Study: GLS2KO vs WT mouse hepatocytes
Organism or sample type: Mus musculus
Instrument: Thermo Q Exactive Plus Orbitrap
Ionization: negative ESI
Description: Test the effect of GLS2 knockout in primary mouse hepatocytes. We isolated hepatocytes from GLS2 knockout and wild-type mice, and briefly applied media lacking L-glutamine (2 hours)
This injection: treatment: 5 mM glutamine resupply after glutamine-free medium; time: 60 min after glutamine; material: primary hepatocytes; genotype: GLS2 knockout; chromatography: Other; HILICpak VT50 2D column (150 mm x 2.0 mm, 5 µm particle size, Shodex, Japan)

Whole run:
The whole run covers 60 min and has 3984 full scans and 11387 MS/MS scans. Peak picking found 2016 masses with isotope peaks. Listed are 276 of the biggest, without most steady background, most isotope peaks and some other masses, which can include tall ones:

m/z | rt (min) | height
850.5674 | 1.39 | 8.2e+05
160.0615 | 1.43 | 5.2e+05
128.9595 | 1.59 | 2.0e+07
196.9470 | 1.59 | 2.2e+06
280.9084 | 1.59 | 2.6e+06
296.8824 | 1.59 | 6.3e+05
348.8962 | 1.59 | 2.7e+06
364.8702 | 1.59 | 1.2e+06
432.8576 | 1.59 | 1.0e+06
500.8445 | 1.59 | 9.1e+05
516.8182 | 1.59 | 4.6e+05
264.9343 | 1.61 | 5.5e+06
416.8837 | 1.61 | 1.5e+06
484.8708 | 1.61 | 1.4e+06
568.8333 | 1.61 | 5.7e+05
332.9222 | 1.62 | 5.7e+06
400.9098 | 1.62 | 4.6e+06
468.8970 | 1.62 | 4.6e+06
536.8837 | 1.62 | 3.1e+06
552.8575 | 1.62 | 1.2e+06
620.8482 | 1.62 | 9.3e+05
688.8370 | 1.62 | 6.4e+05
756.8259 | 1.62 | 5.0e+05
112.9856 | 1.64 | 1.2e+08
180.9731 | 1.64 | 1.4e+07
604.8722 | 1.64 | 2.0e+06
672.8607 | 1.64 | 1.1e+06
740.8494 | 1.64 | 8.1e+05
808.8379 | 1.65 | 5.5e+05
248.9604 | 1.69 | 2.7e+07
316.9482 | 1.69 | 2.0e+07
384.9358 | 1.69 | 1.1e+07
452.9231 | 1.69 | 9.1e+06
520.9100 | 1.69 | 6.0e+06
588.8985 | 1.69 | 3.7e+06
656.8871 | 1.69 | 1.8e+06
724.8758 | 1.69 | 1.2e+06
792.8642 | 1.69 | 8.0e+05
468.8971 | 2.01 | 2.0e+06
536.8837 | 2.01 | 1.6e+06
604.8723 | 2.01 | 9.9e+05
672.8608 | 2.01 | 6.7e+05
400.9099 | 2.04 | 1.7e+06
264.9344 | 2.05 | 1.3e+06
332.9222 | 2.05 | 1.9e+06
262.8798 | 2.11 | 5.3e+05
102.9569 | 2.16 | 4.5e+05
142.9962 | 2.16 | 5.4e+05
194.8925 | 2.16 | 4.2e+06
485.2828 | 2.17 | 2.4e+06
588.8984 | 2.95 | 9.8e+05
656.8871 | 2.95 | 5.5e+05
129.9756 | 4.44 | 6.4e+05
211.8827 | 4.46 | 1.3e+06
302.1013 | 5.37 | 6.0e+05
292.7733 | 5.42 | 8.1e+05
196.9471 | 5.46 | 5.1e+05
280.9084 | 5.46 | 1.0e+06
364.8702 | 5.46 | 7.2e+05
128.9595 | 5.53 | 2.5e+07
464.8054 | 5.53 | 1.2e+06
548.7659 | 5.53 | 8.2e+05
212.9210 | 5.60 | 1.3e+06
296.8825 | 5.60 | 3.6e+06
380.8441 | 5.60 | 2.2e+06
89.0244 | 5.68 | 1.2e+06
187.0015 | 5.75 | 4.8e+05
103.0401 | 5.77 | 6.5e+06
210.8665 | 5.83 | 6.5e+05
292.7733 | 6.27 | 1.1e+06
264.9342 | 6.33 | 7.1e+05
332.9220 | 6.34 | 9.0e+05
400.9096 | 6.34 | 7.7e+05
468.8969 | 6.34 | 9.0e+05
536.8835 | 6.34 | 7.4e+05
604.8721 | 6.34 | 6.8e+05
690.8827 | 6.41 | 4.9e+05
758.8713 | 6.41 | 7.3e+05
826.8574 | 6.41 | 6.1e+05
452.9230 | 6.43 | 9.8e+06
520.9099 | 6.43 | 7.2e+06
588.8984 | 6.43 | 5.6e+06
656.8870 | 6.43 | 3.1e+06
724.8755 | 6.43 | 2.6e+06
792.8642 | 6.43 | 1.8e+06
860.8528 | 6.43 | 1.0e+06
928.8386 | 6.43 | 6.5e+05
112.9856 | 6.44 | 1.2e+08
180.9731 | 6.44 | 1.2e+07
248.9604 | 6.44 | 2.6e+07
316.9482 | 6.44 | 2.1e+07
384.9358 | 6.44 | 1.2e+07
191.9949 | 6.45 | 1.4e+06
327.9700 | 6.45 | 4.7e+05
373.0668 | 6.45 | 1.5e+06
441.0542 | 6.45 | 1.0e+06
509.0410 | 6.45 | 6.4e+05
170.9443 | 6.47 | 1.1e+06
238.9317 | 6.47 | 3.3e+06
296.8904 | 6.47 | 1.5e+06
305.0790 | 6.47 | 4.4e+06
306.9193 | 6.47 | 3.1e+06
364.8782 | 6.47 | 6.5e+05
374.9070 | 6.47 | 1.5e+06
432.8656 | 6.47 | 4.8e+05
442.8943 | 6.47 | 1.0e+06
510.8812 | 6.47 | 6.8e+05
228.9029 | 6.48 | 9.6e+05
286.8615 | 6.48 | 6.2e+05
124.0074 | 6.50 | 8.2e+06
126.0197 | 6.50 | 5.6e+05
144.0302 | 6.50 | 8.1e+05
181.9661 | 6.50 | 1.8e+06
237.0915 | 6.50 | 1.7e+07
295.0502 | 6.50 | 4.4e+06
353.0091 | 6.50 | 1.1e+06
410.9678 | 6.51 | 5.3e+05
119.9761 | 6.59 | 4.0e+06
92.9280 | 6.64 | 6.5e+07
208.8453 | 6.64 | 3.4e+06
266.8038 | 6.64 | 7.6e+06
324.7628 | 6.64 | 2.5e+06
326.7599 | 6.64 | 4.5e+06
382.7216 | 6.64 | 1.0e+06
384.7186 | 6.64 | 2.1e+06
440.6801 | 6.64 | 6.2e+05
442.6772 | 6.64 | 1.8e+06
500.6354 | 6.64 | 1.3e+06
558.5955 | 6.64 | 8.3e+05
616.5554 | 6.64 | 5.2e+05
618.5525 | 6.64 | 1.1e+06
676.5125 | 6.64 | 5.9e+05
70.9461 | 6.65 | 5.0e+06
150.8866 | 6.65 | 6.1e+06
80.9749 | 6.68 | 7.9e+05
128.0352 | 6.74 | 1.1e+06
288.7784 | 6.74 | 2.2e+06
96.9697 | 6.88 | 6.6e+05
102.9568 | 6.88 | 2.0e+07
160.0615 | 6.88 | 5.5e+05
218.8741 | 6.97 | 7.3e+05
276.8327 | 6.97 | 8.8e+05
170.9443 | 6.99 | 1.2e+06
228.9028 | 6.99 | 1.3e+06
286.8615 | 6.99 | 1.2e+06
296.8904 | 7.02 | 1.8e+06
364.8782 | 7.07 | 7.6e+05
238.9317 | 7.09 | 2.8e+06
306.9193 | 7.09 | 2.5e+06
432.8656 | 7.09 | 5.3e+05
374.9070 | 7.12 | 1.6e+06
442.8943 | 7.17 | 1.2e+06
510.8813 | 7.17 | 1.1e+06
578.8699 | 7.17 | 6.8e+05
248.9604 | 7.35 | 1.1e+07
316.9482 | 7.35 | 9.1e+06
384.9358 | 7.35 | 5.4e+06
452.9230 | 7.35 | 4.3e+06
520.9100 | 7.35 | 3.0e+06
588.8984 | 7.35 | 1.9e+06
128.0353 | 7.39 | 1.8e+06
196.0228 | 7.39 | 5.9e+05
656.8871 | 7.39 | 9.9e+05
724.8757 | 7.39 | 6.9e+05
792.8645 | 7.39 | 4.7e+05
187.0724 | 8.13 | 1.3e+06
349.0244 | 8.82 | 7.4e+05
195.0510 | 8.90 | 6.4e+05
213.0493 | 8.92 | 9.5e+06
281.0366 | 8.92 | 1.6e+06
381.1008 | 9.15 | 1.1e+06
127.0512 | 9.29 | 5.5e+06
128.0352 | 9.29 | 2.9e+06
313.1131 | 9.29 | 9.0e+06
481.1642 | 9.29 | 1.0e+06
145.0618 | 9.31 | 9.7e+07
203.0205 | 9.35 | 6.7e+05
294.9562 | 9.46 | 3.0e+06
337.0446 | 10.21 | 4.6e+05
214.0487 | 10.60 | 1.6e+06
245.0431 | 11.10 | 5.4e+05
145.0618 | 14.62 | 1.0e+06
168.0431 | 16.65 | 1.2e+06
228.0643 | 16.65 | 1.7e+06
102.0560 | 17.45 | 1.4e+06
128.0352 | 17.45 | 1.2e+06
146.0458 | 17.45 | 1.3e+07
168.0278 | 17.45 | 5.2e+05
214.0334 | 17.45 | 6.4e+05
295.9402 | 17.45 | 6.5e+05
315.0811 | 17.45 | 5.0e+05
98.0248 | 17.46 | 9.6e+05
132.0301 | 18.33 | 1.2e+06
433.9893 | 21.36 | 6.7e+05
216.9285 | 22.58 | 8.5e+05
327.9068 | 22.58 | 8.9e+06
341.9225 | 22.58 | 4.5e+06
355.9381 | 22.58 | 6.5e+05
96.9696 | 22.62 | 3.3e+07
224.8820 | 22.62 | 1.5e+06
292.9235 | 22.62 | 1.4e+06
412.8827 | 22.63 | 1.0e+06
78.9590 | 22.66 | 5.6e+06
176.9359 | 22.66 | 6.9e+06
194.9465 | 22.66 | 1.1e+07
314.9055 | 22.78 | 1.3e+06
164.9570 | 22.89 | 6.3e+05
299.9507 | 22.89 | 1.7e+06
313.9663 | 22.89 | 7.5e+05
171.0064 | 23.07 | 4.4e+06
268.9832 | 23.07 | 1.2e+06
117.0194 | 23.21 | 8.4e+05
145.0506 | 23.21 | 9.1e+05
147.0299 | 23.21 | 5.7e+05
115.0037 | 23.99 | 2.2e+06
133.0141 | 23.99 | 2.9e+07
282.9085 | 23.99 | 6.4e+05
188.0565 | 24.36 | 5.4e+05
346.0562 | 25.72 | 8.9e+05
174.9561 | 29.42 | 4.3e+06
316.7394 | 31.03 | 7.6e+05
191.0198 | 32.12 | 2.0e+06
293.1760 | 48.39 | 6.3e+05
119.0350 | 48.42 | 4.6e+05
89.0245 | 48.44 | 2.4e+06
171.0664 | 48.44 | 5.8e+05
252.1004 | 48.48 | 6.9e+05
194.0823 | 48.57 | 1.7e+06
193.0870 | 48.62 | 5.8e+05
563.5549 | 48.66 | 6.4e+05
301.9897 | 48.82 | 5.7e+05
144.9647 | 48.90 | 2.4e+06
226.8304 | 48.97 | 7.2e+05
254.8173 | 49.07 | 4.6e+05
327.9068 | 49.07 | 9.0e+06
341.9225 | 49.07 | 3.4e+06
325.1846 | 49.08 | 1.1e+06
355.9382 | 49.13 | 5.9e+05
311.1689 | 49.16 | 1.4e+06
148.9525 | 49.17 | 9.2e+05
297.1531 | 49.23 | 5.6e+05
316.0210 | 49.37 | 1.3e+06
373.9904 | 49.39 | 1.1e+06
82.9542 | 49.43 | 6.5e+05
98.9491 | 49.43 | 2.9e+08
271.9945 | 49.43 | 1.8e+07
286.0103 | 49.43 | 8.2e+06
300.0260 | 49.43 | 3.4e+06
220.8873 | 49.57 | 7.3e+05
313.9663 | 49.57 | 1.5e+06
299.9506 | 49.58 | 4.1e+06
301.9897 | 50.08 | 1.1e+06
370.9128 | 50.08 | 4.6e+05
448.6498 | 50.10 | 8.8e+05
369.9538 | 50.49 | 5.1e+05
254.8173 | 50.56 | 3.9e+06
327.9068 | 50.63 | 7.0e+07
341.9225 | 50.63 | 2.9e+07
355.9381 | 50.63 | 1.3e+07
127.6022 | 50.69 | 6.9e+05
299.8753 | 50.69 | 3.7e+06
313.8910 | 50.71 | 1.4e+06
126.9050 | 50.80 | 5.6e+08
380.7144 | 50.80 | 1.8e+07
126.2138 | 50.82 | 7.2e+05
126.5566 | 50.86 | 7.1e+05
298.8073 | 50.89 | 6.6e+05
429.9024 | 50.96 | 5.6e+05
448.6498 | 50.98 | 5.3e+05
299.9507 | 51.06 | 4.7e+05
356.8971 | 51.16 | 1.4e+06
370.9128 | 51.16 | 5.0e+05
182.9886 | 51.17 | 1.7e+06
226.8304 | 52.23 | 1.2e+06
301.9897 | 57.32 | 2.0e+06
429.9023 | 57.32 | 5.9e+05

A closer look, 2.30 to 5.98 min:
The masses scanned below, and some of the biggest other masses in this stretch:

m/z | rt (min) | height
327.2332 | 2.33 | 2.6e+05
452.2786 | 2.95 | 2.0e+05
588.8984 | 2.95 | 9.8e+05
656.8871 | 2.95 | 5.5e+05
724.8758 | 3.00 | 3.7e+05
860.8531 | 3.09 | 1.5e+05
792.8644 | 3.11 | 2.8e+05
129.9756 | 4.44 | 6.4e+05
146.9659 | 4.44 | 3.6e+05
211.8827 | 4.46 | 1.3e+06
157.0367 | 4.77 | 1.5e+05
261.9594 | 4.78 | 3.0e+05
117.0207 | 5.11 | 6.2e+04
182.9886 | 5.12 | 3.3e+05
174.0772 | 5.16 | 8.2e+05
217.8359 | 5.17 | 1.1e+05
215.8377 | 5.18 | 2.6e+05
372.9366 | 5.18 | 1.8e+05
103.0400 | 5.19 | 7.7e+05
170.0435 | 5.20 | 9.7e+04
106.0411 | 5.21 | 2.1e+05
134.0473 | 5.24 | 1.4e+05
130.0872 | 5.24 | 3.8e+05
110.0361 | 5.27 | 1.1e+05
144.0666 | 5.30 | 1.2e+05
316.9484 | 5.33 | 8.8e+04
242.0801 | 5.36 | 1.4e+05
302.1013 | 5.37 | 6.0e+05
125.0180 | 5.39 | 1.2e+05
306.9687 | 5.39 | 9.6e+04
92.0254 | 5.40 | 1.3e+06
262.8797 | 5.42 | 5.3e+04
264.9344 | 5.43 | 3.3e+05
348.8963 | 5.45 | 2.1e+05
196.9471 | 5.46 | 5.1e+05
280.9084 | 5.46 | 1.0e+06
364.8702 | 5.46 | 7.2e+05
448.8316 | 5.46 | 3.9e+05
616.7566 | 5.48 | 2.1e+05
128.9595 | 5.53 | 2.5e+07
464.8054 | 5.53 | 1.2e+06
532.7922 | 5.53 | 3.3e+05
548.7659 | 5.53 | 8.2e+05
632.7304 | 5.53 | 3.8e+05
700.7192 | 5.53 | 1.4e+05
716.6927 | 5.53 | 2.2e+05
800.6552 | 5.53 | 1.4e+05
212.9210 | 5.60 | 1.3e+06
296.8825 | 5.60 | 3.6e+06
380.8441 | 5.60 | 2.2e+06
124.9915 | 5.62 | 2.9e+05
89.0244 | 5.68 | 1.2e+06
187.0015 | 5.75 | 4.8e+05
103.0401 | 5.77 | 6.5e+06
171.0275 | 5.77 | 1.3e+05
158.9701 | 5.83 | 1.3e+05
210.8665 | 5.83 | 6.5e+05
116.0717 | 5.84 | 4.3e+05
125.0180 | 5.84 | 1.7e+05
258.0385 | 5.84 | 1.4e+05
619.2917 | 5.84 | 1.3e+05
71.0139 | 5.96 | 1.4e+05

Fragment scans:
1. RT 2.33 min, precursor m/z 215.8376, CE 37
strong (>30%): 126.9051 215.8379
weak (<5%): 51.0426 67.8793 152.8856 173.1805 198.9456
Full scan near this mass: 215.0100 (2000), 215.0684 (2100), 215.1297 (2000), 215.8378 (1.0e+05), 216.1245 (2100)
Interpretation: Likely inorganic or metal-containing ion.

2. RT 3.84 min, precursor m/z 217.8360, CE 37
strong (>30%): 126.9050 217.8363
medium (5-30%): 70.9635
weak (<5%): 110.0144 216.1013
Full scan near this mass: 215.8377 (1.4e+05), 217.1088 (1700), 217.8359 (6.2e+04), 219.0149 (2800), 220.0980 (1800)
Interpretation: Likely inorganic or metal-containing ion.

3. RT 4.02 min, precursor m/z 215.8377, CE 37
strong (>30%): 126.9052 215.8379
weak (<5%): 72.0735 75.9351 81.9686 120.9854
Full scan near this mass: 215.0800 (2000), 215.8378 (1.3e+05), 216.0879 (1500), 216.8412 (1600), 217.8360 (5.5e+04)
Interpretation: Likely inorganic or metal-containing ion.

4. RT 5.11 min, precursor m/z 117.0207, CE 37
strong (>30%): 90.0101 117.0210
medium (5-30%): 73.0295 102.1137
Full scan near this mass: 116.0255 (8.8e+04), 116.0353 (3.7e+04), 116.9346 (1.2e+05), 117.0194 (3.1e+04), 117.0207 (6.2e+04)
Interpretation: Likely formula C5H2N4 ([M-H]-, ion C5HN4-).
Possible structures for C5H2N4 [M-H]- (probability): 1H-imidazole-4,5-dicarbonitrile, N#Cc1nc[nH]c1C#N: 37%; not listed: 63%
Fragment ions: 90.0101 = C4N3- (loss of HCN); 117.0210 = C5HN4- precursor

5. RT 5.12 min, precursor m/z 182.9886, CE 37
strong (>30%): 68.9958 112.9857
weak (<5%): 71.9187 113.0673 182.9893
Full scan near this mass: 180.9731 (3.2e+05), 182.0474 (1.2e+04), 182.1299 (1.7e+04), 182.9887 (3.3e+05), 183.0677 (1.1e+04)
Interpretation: Composition C3HF6O2-; not identified further.
Fragment ions: 68.9958 = CF3-; 112.9857 = C2F3O2- (loss of CHF3); 182.9893 = C3HF6O2- precursor

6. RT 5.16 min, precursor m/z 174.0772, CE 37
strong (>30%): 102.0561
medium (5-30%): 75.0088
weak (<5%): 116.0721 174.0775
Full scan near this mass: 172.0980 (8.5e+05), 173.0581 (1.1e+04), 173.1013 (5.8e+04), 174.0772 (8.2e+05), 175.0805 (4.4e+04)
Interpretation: Likely formula C7H13NO4 ([M-H]-, ion C7H12NO4-).
Fragment ions: 75.0088 = C2H3O3- (loss of C5H9NO); 102.0561 = C4H8NO2- (loss of C3H4O2); 174.0775 = C7H12NO4- precursor

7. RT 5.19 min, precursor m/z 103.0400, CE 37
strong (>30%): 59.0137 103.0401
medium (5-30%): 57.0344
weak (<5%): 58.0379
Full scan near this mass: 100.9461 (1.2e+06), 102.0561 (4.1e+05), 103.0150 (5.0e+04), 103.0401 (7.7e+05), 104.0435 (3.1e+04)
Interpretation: Composition C4H7O3-; not identified further.
Fragment ions: 57.0344 = C3H5O- (loss of CH2O2); 59.0137 = C2H3O2- (loss of C2H4O); 103.0401 = C4H7O3- precursor

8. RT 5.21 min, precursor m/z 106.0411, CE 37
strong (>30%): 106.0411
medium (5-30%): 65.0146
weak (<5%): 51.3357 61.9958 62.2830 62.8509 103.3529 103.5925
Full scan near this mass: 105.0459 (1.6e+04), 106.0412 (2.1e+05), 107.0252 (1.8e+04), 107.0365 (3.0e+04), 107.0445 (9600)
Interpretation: Ion formula probably C5H4N3-. May be an in-source fragment.
Fragment ions: 65.0146 = C3HN2- (loss of C2H3N); 106.0411 = C5H4N3- precursor

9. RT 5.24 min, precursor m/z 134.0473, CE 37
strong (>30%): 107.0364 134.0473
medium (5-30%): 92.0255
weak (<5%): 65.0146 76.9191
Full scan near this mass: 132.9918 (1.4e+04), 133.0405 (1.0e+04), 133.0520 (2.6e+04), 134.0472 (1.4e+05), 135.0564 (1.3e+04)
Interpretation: Composition C5H4N5-; not identified further.
Fragment ions: 65.0146 = C3HN2- (loss of C2H3N3); 92.0255 = C4H2N3- (loss of CH2N2); 107.0364 = C4H3N4- (loss of HCN); 134.0473 = C5H4N5- precursor

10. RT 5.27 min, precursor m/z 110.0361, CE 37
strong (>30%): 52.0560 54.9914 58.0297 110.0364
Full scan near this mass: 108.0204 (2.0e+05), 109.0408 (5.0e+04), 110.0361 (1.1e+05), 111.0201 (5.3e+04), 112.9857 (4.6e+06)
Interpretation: Ion formula probably C4H4N3O-.

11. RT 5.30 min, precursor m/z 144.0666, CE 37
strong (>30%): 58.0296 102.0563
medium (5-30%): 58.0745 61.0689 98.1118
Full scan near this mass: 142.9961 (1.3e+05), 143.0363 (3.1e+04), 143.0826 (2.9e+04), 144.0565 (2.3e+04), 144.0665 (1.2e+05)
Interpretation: Likely formula C6H11NO3 ([M-H]-, ion C6H10NO3-). Likely class: Carboxylic acids and derivatives.
Possible structures for C6H11NO3 [M-H]- (probability): 4-acetamidobutanoate, CC(=O)NCCCC(=O)O: 48%; 2-acetamidobutanoic acid, CCC(NC(C)=O)C(=O)O: 8%; not listed: 44%
Fragment ions: 58.0296 = C2H4NO- (loss of C4H6O2); 102.0563 = C4H8NO2- (loss of C2H2O)

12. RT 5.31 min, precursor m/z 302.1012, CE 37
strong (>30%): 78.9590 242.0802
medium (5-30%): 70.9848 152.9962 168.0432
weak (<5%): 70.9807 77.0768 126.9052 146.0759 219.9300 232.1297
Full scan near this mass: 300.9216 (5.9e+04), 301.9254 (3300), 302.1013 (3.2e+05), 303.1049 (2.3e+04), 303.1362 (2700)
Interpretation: Composition C9H21NO8P-; not identified further. Likely class: Organic phosphoric acids and derivatives.
Possible structures (probability): Glycero-3-phosphocholine, C[N+](C)(C)CCOP(=O)([O-])OCC(O)CO as [M+HCOO]-: 28%; CN(C)CCOP(=O)(O)OCC(O)CO as [M+CH3COO]-: 9%; beta-glycerylphosphocholine, C[N+](C)(C)CCOP(=O)([O-])OC(CO)CO as [M+HCOO]-: 5%; not listed: 58%
Fragment ions: 78.9590 = O3P-; 152.9962 = C3H6O5P-; 168.0432 = C4H11NO4P-; 242.0802 = C7H17NO6P- (loss of C2H4O2)

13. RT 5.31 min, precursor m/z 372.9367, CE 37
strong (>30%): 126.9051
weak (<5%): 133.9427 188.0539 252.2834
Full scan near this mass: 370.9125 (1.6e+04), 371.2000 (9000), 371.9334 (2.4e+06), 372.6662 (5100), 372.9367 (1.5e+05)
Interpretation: Likely inorganic or metal-containing ion.

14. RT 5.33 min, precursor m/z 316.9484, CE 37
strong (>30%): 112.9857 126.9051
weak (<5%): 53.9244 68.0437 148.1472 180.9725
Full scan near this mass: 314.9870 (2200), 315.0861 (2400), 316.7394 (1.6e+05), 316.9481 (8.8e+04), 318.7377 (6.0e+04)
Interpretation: Probably not a sample metabolite as such: salt cluster ion, C5H5O10Na4-. The spectrum may be mixed.

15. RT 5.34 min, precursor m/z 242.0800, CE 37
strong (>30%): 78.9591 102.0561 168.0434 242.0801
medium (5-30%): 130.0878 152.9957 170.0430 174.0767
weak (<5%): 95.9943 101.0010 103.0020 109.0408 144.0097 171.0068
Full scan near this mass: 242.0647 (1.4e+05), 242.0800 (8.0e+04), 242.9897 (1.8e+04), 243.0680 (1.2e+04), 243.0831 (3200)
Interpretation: Elutes with scan 12, which has this ion among its fragments, so it may be a piece broken off in the ion source. Without that clue: Composition C7H17NO6P-; not identified further.
Fragment ions: 78.9591 = O3P-; 102.0561 = C4H8NO2-; 130.0878 = C6H12NO2-; 152.9957 = C3H6O5P- (loss of C4H11NO); 168.0434 = C4H11NO4P- (loss of C3H6O2); 171.0068 = C3H8O6P- (loss of C4H9N); 242.0801 = C7H17NO6P- precursor

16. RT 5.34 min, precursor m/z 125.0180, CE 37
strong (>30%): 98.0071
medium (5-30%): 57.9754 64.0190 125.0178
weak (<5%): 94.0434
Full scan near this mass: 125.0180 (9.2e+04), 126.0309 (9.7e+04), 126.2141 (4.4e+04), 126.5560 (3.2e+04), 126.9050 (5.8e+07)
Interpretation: Likely formula C5H6N2S ([M-H]-, ion C5H5N2S-).
Fragment ions: 57.9754 = CNS- (loss of C4H5N); 64.0190 = C4H2N- (loss of CH3NS); 98.0071 = C4H4NS- (loss of HCN); 125.0178 = C5H5N2S- precursor

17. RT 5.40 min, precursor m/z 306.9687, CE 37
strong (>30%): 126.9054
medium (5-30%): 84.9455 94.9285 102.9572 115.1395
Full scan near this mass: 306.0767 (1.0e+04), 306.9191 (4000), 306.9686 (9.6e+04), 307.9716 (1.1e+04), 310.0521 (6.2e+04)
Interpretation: Likely inorganic or metal-containing ion.

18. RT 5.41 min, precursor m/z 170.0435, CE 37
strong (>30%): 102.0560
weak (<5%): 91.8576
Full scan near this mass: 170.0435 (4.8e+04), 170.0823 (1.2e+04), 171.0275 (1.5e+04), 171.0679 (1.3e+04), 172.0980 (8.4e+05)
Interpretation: Composition C5H9NNaO4-; not identified further. This ion alone may not settle the call.
Fragment ions: 102.0560 = C4H8NO2- (loss of CHNaO2)

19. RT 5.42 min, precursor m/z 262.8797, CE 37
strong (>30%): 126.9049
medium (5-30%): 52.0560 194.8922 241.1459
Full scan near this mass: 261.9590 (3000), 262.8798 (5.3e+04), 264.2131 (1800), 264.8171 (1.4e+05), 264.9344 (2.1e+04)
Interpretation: Likely inorganic or metal-containing ion.

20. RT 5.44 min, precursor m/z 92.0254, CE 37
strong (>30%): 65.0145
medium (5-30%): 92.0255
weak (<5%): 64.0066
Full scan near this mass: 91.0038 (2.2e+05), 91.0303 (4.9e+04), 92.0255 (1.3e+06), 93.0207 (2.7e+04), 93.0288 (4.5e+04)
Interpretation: Likely formula C4H3N3 ([M-H]-, ion C4H2N3-).
Possible structures for C4H3N3 [M-H]- (probability): 2-(aminomethylidene)propanedinitrile, N#CC(C#N)=CN: 47%; 2-aminobut-2-enedinitrile, N#CC=C(N)C#N: 5%; 1H-pyrazole-4-carbonitrile, N#Cc1cn[nH]c1: 4%; not listed: 44%
Fragment ions: 65.0145 = C3HN2- (loss of HCN); 92.0255 = C4H2N3- precursor

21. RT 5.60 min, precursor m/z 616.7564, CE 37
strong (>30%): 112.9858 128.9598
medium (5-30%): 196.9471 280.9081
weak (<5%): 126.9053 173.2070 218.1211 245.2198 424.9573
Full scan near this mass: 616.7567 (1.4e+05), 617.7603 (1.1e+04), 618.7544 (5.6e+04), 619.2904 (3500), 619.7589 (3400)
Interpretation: Likely inorganic or metal-containing ion.

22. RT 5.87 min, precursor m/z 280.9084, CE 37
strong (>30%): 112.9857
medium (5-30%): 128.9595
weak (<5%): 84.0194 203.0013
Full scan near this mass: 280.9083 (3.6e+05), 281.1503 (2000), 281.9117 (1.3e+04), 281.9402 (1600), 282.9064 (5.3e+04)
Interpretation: Likely inorganic or metal-containing ion.

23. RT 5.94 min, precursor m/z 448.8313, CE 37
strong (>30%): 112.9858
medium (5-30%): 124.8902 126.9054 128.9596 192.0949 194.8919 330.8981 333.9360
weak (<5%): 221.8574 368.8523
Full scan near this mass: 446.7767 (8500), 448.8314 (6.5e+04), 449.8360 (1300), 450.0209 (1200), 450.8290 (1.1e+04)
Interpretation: Likely inorganic or metal-containing ion. This scan alone may not settle the call.

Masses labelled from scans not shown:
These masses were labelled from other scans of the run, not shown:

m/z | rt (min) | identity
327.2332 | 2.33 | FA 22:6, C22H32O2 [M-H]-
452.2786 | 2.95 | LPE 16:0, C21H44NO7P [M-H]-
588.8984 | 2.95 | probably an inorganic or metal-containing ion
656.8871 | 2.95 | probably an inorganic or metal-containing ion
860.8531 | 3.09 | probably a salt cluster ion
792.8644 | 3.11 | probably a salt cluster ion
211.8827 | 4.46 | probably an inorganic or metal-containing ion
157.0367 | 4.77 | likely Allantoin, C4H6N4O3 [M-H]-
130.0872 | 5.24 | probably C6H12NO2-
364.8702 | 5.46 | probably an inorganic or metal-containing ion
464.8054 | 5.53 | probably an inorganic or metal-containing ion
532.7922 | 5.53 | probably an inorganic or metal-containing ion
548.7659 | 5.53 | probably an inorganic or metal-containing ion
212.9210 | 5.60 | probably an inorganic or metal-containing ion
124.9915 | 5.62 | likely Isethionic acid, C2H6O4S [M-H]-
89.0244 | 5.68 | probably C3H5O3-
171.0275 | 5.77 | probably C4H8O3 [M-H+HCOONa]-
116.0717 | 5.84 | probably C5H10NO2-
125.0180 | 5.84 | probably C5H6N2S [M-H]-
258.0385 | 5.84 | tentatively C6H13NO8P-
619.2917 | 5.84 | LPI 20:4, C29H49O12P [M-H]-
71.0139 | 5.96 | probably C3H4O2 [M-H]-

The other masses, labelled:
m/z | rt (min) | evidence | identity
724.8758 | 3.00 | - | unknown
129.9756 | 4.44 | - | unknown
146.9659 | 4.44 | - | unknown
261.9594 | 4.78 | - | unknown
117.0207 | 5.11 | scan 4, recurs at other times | probably C5H2N4 [M-H]- (perhaps background, or a peak's tail)
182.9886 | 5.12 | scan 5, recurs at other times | C3HF6O2- (perhaps background, or a peak's tail)
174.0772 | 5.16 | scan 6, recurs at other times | probably C7H13NO4 [M-H]- (perhaps background, or a peak's tail)
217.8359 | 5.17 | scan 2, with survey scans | probably an isotope peak of 215.8377
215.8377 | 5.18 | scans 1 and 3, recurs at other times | probably an inorganic or metal-containing ion (perhaps background, or a peak's tail)
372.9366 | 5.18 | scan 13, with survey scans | probably an isotope peak of 371.9332
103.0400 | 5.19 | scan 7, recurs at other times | C4H7O3- (perhaps background, or a peak's tail)
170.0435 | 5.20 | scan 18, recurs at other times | probably C5H9NNaO4- (perhaps background, or a peak's tail)
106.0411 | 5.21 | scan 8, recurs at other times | tentatively C5H4N3- (perhaps background, or a peak's tail)
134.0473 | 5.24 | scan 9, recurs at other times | C5H4N5- (perhaps background, or a peak's tail)
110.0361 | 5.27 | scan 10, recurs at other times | tentatively C4H4N3O- (perhaps background, or a peak's tail)
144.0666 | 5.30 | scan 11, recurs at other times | probably C6H11NO3 [M-H]- (perhaps background, or a peak's tail)
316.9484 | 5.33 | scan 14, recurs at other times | probably a salt cluster ion (perhaps background, or a peak's tail)
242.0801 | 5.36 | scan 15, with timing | C7H17NO6P-, probably an in-source fragment of the molecule that gives 302.1013 (C9H21NO8P-)
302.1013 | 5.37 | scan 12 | C9H21NO8P-
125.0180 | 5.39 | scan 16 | probably C5H6N2S [M-H]-
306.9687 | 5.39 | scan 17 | probably an inorganic or metal-containing ion
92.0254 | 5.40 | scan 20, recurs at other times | probably C4H3N3 [M-H]- (perhaps background, or a peak's tail)
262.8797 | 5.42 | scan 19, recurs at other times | probably an inorganic or metal-containing ion (perhaps background, or a peak's tail)
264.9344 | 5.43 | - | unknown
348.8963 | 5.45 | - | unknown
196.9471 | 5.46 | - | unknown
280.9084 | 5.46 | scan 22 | probably an inorganic or metal-containing ion
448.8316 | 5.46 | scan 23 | probably an inorganic or metal-containing ion
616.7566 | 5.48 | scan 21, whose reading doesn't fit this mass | unknown
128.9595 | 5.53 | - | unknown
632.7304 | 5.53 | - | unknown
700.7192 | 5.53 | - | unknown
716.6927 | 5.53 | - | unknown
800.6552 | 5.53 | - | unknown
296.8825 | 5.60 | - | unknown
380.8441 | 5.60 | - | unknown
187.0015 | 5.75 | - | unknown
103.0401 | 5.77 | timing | probably [M-H]- of the molecule that gives 171.0275 (C4H8O3)
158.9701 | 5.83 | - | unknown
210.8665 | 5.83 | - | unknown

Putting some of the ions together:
- At 5.77 min, 2 masses probably come from one molecule, C4H8O3: 171.0275 [M-H+HCOONa]- and 103.0401 [M-H]-.